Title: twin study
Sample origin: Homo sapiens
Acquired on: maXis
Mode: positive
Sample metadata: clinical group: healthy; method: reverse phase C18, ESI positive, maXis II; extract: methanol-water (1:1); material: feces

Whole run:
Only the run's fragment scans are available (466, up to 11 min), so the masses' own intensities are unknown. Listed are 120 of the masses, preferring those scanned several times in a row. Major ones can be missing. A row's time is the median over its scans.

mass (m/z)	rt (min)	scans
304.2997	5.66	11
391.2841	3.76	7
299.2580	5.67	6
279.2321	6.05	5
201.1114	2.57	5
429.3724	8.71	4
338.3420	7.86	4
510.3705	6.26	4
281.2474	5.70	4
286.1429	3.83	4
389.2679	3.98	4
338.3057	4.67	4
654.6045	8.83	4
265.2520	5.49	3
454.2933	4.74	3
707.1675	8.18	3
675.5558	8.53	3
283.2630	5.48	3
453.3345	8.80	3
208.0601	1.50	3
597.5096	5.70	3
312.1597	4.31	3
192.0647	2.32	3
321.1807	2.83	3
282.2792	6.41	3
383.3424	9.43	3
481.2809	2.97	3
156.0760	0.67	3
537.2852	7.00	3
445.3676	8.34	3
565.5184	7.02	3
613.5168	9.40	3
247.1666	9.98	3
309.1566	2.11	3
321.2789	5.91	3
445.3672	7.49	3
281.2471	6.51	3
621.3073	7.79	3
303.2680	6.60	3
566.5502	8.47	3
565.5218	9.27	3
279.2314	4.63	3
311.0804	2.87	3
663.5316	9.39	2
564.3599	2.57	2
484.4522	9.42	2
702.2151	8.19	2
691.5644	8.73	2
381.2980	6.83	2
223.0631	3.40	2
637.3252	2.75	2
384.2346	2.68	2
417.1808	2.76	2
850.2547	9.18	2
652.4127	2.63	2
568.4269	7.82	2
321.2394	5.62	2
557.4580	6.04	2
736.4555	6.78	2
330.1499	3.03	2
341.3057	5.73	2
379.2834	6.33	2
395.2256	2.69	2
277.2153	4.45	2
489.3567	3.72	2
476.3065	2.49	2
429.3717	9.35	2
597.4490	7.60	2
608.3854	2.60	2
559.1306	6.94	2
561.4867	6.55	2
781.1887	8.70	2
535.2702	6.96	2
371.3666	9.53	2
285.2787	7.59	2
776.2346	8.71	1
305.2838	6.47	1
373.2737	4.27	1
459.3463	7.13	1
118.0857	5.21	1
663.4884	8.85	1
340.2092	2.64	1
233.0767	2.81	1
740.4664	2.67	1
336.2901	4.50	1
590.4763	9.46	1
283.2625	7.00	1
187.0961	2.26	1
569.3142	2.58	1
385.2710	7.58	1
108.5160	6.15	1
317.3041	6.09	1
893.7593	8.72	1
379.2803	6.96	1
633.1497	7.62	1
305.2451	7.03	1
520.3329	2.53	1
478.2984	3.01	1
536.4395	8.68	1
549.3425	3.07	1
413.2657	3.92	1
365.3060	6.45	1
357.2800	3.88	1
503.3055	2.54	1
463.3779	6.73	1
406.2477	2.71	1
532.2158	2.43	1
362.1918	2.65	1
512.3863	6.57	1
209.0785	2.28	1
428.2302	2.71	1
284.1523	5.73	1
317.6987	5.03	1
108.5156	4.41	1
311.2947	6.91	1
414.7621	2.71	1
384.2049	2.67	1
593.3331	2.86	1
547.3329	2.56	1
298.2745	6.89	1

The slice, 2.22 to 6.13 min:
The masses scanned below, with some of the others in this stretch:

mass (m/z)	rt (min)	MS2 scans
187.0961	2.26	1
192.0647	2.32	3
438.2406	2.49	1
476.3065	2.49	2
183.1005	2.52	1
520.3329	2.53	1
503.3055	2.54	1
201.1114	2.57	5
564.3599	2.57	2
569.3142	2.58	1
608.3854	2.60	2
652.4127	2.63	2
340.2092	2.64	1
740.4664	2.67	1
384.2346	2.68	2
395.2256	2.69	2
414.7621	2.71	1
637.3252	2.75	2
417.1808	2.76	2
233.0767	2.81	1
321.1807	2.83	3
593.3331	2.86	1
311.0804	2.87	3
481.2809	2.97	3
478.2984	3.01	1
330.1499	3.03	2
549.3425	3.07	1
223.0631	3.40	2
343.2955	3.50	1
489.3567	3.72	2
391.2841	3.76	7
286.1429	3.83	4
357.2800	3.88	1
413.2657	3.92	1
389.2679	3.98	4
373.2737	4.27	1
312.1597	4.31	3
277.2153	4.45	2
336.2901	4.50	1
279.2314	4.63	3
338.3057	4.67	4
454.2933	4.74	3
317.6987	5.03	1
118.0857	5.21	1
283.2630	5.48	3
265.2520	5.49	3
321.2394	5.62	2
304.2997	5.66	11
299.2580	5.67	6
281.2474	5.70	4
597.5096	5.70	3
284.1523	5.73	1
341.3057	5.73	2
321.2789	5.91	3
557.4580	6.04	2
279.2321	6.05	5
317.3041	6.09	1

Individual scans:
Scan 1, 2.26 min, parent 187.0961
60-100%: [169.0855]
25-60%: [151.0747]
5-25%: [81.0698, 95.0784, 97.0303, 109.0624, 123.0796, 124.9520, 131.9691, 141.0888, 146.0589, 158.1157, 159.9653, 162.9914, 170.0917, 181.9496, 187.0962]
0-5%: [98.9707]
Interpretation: C9H15O4+; most likely C9H14O4 as [M+H]+. No structure assigned. (p = 0.90).
Peaks:
- 81.0698 = C6H9+
- 123.0796 = C8H11O+ loss of CH2O2 + H2O
- 151.0747 = C9H11O2+ loss of 2 H2O
- 169.0855 = C9H13O3+ loss of H2O
- 187.0962 = precursor

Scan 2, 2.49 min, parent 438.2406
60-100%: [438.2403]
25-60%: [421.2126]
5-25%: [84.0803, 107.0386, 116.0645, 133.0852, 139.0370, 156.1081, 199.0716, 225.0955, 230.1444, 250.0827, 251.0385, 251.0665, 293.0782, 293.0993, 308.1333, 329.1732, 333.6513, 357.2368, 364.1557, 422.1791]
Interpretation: Precursor loses NH3 to 421.2126. By mass alone: 84.0803 C5H10N+.

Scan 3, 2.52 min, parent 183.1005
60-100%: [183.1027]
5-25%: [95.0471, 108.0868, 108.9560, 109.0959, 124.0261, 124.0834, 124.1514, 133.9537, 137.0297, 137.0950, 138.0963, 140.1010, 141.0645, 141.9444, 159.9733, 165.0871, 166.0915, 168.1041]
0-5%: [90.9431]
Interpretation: Precursor loses CH2O2 to 137.0950, C3H9N to 124.0261.

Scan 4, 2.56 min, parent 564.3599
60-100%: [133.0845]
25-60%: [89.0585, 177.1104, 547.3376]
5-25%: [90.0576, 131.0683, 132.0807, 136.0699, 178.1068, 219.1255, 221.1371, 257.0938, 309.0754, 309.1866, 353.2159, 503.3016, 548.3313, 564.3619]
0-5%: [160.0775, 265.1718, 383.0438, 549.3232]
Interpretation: dodecaethylene glycol, OCCOCCOCCOCCOCCOCCOCCOCCOCCOCCOCCOCCO; C24H50O13, [M+NH4]+. No standard was run. (p = 0.92). Likely class: Organooxygen compounds.
Possible structures for C24H50O13 [M+NH4]+ (probability):
- dodecaethylene glycol, OCCOCCOCCOCCOCCOCCOCCOCCOCCOCCOCCOCCO: 92%
- other: 8%
Peaks:
- 89.0585 = C4H9O2+ (*CCOCCO)
- 133.0845 = C6H13O3+ (*CCOCCOCCO)
- 177.1104 = C8H17O4+ (*CCOCCOCCOCCO)
- 178.1068 = C7H16NO4+
- 221.1371 = C10H21O5+ (*CCOCCOCCOCCOCCO)
- 503.3016 = C22H47O12+ (*OCCOCCOCCOCCOCCOCCOCCOCCOCCOCCOCCO)
- 564.3619 = precursor

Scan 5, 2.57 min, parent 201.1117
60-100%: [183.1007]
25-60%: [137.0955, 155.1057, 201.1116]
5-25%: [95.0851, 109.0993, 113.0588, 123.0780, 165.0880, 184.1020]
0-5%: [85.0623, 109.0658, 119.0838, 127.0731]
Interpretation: Tentative composition C10H17O4+. Possibly formed in the source. (p = 0.75).
Peaks:
- 95.0851 = C7H11+
- 113.0588 = C6H9O2+ loss of C4H8O2
- 137.0955 = C9H13O+ loss of CH2O2 + H2O
- 155.1057 = C9H15O2+ loss of CH2O2
- 183.1007 = C10H15O3+ loss of H2O
- 201.1116 = precursor

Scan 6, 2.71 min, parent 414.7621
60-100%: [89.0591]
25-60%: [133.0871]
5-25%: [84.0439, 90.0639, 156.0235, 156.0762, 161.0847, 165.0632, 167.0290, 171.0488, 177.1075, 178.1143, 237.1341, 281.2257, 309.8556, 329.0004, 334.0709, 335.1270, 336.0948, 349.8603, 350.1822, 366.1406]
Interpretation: By mass alone: 89.0591 C4H9O2+, 84.0439 C4H6NO+.

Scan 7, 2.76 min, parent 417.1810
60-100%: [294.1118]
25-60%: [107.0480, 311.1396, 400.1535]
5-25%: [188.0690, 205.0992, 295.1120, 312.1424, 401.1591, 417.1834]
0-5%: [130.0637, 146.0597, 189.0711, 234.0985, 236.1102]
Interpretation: C25H25N2O4+; most likely C25H24N2O4 as [M+H]+. No structure assigned. (p = 0.92).
Peaks:
- 107.0480 = C7H7O+
- 188.0690 = C11H10NO2+
- 205.0992 = C16H13+
- 294.1118 = C18H16NO3+
- 295.1120 = C22H15O+
- 311.1396 = C18H19N2O3+
- 400.1535 = C25H22NO4+ loss of NH3
- 417.1834 = precursor

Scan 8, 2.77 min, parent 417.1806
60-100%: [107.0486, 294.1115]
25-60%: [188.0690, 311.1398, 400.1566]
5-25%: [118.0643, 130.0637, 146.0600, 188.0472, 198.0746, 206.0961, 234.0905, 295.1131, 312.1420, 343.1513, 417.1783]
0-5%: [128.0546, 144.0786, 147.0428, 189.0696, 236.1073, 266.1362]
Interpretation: C25H25N2O4+; most likely C25H24N2O4 as [M+H]+. No structure assigned. (p = 0.93).
Peaks:
- 107.0486 = C7H7O+
- 118.0643 = C8H8N+
- 130.0637 = C9H8N+
- 146.0600 = C9H8NO+
- 147.0428 = C9H7O2+
- 188.0690 = C11H10NO2+
- 198.0746 = C9H12NO4+
- 206.0961 = C15H12N+
- 234.0905 = C16H12NO+
- 236.1073 = C16H14NO+
- 294.1115 = C18H16NO3+
- 311.1398 = C18H19N2O3+
- 417.1783 = precursor

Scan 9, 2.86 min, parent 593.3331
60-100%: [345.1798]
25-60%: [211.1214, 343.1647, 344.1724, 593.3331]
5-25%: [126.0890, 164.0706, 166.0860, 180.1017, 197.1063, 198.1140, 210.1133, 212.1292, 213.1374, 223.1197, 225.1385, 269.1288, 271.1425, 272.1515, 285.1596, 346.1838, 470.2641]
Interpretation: C33H45N4O6+; most likely C33H44N4O6 as [M+H]+. No structure assigned. (p = 0.91). Likely class: Tetrapyrroles and derivatives.
Possible structures for C33H44N4O6 [M+H]+ (probability):
- CCC1=C(C)C(=O)NC1CC1=NC(=Cc2[nH]c(CC3NC(=O)C(CC)C3C)c(C)c2CCC(=O)O)C(CCC(=O)O)=C1C (in silico): 13%
- other: 87%
Peaks:
- 164.0706 = C9H10NO2+
- 166.0860 = C9H12NO2+
- 180.1017 = C10H14NO2+
- 197.1063 = C13H13N2+
- 211.1214 = C14H15N2+
- 212.1292 = C14H16N2+•
- 213.1374 = C14H17N2+
- 225.1385 = C15H17N2+
- 269.1288 = C16H17N2O2+
- 271.1425 = C16H19N2O2+
- 285.1596 = C17H21N2O2+
- 343.1647 = C19H23N2O4+
- 345.1798 = C19H25N2O4+
- 470.2641 = C26H36N3O5+
- 593.3331 = precursor

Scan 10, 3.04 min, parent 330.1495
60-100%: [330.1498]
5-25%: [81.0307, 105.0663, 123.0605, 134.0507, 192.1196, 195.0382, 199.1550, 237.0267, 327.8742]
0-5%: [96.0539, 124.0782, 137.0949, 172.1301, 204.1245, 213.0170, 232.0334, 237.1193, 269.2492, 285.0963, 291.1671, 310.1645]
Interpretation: Tentative composition C19H21FNO3+.

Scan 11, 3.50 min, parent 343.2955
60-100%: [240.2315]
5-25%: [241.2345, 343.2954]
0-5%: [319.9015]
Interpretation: The ion is C19H39N2O3+. (p = 1.00).
Peaks:
- 240.2315 = C15H30NO+
- 343.2954 = precursor

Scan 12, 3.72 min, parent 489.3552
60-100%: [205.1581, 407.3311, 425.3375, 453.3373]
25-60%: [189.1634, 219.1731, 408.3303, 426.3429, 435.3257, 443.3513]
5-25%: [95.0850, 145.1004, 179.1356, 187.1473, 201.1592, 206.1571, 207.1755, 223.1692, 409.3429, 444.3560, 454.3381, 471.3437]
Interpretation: C30H49O5+; most likely C30H48O5 as [M+H]+. No structure assigned. (p = 0.92). Likely class: Prenol lipids.
Possible structures for C30H48O5 [M+H]+ (probability):
- euscaphic acid, CC1CCC2(C(=O)O)CCC3(C)C(=CCC4C5(C)CC(O)C(O)C(C)(C)C5CCC43C)C2C1(C)O: 8%
- bayogenin, CC1(C)CCC2(C(=O)O)CCC3(C)C(=CCC4C5(C)CC(O)C(O)C(C)(CO)C5CCC43C)C2C1: 6%
- Asiatic Acid, CC1CCC2(C(=O)O)CCC3(C)C(=CCC4C5(C)CC(O)C(O)C(C)(CO)C5CCC43C)C2C1C: 6%
- Madasiatic acid, CC1CCC2(C(=O)O)CCC3(C)C(=CCC4C5(C)CC(O)C(O)C(C)(C)C5C(O)CC43C)C2C1C: 6%
- other: 74%
Peaks:
- 95.0850 = C7H11+
- 145.1004 = C11H13+
- 187.1473 = C14H19+
- 189.1634 = C14H21+
- 205.1581 = C14H21O+
- 219.1731 = C15H23O+
- 223.1692 = C14H23O2+
- 407.3311 = C29H43O+
- 409.3429 = C29H45O+ loss of CH4O4
- 425.3375 = C29H45O2+ loss of CH2O2 + H2O
- 435.3257 = C30H43O2+ loss of 3 H2O
- 443.3513 = C29H47O3+ loss of CH2O2
- 453.3373 = C30H45O3+ loss of 2 H2O
- 471.3437 = C30H47O4+ loss of H2O

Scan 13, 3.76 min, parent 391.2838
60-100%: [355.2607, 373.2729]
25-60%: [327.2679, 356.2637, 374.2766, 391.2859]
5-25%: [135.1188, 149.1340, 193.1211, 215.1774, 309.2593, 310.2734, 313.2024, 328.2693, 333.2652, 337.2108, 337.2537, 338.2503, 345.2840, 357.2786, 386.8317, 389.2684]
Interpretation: The ion is C24H39O4+. (p = 1.00).
Peaks:
- 193.1211 = C12H17O2+
- 215.1774 = C16H23+
- 327.2679 = C23H35O+ loss of CH2O2 + H2O
- 355.2607 = C24H35O2+ loss of 2 H2O
- 373.2729 = C24H37O3+ loss of H2O
- 391.2859 = precursor

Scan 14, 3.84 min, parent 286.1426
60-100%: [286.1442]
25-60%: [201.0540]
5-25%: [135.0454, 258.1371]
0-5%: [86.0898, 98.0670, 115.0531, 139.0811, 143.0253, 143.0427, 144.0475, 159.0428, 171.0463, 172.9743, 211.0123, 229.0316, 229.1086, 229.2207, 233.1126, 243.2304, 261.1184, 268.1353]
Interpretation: The ion is C17H20NO3+. (p = 0.98). Likely class: Benzodioxoles.
Peaks:
- 115.0531 = C9H7+
- 159.0428 = C10H7O2+
- 201.0540 = C12H9O3+ loss of C5H11N
- 286.1442 = precursor

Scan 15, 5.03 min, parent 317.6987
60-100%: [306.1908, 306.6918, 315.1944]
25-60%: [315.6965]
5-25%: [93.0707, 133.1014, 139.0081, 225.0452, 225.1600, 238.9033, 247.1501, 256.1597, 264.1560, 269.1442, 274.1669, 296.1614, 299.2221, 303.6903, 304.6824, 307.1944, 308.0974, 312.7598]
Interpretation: No confident match or formula.

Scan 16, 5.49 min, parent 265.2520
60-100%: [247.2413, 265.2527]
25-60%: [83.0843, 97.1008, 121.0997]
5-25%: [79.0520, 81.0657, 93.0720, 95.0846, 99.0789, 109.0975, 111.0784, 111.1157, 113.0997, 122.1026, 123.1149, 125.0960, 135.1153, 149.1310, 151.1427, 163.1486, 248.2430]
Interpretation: The ion is C18H33O+. (p = 1.00). Likely class: Fatty Acyls.
Peaks:
- 83.0843 = C6H11+
- 95.0846 = C7H11+
- 97.1008 = C7H13+
- 111.1157 = C8H15+
- 121.0997 = C9H13+
- 125.0960 = C8H13O+
- 135.1153 = C10H15+
- 149.1310 = C11H17+
- 163.1486 = C12H19+
- 247.2413 = C18H31+ loss of H2O
- 265.2527 = precursor

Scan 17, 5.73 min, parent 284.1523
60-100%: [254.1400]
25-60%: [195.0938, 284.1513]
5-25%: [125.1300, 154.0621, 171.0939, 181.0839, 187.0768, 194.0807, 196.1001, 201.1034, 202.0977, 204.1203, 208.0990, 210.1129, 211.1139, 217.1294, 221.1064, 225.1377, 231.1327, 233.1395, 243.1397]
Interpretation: Precursor loses CH2O to 254.1400. Formula candidates: C14H23ClN3O+ 0.31.

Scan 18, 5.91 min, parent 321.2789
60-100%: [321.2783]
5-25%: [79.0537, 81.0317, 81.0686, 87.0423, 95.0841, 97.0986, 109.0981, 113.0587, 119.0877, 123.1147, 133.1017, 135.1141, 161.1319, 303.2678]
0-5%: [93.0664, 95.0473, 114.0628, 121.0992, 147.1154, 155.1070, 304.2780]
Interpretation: The ion is C21H37O2+. A better scan would help confirm this.

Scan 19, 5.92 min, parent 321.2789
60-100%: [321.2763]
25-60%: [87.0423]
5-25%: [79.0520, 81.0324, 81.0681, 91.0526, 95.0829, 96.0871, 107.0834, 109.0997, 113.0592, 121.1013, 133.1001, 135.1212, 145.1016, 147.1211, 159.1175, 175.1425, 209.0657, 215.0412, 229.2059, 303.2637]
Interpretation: The ion is C21H37O2+. A better scan would help confirm this.

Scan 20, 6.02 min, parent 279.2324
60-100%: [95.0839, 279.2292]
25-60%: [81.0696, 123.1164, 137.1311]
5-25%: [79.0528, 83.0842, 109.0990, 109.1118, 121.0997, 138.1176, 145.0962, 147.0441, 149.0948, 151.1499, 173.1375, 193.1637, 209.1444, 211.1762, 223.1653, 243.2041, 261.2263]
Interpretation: The ion is C18H31O2+.

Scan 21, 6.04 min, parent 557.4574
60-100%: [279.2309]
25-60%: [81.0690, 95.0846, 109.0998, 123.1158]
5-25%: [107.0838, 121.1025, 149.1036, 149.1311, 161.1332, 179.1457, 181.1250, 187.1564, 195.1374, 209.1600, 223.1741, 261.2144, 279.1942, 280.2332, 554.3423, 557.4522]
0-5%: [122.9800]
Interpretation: The ion is C36H61O4+. (p = 1.00). Likely class: Fatty Acyls.
Peaks:
- 81.0690 = C6H9+
- 95.0846 = C7H11+
- 109.0998 = C8H13+
- 123.1158 = C9H15+
- 149.1311 = C11H17+
- 195.1374 = C12H19O2+
- 279.1942 = C17H27O3+
- 279.2309 = C18H31O2+
- 557.4522 = precursor

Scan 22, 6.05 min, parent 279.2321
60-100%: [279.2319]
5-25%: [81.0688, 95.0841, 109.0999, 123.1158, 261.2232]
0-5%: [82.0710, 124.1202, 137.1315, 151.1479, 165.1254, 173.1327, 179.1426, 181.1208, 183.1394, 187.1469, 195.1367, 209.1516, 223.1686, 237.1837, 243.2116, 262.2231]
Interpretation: Likely the lipid FA 18:3 (C18H30O2, [M+H]+). (p = 0.76).
Peaks:
- 81.0688 = C6H9+
- 109.0999 = C8H13+
- 123.1158 = C9H15+
- 137.1315 = C10H17+
- 151.1479 = C11H19+
- 179.1426 = C12H19O+
- 181.1208 = C11H17O2+ loss of C7H14
- 195.1367 = C12H19O2+ loss of C6H12
- 209.1516 = C13H21O2+ loss of C5H10
- 223.1686 = C14H23O2+ loss of C4H8
- 237.1837 = C15H25O2+ loss of C3H6
- 279.2319 = precursor

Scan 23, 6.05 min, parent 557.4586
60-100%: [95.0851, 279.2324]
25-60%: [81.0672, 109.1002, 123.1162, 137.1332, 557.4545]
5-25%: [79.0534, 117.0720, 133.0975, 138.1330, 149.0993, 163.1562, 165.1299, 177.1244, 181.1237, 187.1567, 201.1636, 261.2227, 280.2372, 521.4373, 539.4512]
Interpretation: Appears at about the same time as scan 22, and the two masses fit one molecule, C18H30O2, as [M+H]+ there and [2M+H]+ here. That would make the ion C36H61O4+.
Peaks:
- 79.0534 = C6H7+
- 95.0851 = C7H11+
- 109.1002 = C8H13+
- 123.1162 = C9H15+
- 201.1636 = C15H21+
- 279.2324 = C18H31O2+
- 557.4545 = precursor

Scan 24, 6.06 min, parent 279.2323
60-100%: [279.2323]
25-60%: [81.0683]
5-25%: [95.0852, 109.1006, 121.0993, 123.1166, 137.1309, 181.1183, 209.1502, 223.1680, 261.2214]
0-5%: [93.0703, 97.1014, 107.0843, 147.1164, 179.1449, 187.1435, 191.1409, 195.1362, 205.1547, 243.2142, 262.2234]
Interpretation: The ion is C18H31O2+. (p = 1.00).
Peaks:
- 93.0703 = C7H9+
- 95.0852 = C7H11+
- 97.1014 = C7H13+
- 107.0843 = C8H11+
- 109.1006 = C8H13+
- 123.1166 = C9H15+
- 137.1309 = C10H17+
- 147.1164 = C11H15+
- 195.1362 = C12H19O2+ loss of C6H12
- 223.1680 = C14H23O2+ loss of C4H8
- 261.2214 = C18H29O+ loss of H2O
- 279.2323 = precursor

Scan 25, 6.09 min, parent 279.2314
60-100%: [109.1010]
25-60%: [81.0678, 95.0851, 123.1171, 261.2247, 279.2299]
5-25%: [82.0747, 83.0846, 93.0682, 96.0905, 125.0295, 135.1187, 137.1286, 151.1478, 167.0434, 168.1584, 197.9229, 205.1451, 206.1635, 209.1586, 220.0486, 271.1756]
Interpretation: The ion is C18H31O2+.

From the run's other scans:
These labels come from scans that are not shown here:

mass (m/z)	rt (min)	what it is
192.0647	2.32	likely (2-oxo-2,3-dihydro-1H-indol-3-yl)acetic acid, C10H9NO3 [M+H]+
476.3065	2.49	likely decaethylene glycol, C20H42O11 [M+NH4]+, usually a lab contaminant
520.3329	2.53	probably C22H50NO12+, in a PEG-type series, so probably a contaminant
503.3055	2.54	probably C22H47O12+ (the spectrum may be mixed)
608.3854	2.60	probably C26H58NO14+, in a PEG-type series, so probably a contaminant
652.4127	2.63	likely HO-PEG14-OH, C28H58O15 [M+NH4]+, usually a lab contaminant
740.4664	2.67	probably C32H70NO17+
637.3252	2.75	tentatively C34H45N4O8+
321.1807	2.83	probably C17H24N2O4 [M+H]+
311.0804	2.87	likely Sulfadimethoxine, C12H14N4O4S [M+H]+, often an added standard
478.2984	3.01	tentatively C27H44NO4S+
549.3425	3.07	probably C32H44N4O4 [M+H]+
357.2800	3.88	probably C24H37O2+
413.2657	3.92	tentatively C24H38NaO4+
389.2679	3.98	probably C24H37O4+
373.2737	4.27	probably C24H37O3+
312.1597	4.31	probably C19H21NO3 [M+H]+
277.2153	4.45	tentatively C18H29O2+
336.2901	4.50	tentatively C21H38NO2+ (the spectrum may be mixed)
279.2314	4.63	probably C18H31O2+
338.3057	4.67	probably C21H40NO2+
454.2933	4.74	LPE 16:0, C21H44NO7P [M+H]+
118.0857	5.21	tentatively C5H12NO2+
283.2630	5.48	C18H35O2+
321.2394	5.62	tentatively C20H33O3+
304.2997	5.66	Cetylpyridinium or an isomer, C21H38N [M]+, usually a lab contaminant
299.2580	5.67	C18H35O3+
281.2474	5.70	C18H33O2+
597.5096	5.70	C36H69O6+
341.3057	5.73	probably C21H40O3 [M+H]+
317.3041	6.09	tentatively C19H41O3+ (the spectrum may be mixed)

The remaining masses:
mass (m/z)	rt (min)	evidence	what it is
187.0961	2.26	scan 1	probably C9H14O4 [M+H]+
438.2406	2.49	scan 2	unlabelled
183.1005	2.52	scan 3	unlabelled
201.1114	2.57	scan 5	tentatively C10H17O4+
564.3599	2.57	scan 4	dodecaethylene glycol, C24H50O13 [M+NH4]+, usually a lab contaminant
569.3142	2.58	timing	probably [M+Na]+ of the molecule that gives 564.3599 (dodecaethylene glycol), usually a lab contaminant
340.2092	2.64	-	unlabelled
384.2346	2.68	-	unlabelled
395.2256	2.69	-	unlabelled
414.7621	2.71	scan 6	unlabelled
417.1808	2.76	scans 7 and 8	probably C25H24N2O4 [M+H]+
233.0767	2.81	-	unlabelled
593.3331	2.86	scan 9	probably C33H44N4O6 [M+H]+
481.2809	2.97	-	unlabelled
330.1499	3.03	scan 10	tentatively C19H21FNO3+
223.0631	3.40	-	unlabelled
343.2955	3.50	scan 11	C19H39N2O3+
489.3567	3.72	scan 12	probably C30H48O5 [M+H]+
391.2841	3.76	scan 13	C24H39O4+
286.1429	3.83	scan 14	C17H20NO3+
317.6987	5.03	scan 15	unlabelled
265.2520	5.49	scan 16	C18H33O+
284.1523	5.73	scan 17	unlabelled
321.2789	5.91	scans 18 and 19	probably C21H37O2+
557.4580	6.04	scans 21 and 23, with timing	probably [2M+H]+ of the molecule that gives 279.2321 (likely FA 18:3)
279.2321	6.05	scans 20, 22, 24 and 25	likely FA 18:3, C18H30O2 [M+H]+

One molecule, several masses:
- At 2.57 min, 2 masses probably come from one molecule, dodecaethylene glycol (C24H50O13), usually a lab contaminant: 564.3599 [M+NH4]+ and 569.3142 [M+Na]+.
- At 6.05 min, 2 masses probably come from one molecule, likely FA 18:3 (C18H30O2): 279.2321 [M+H]+ and 557.4580 [2M+H]+.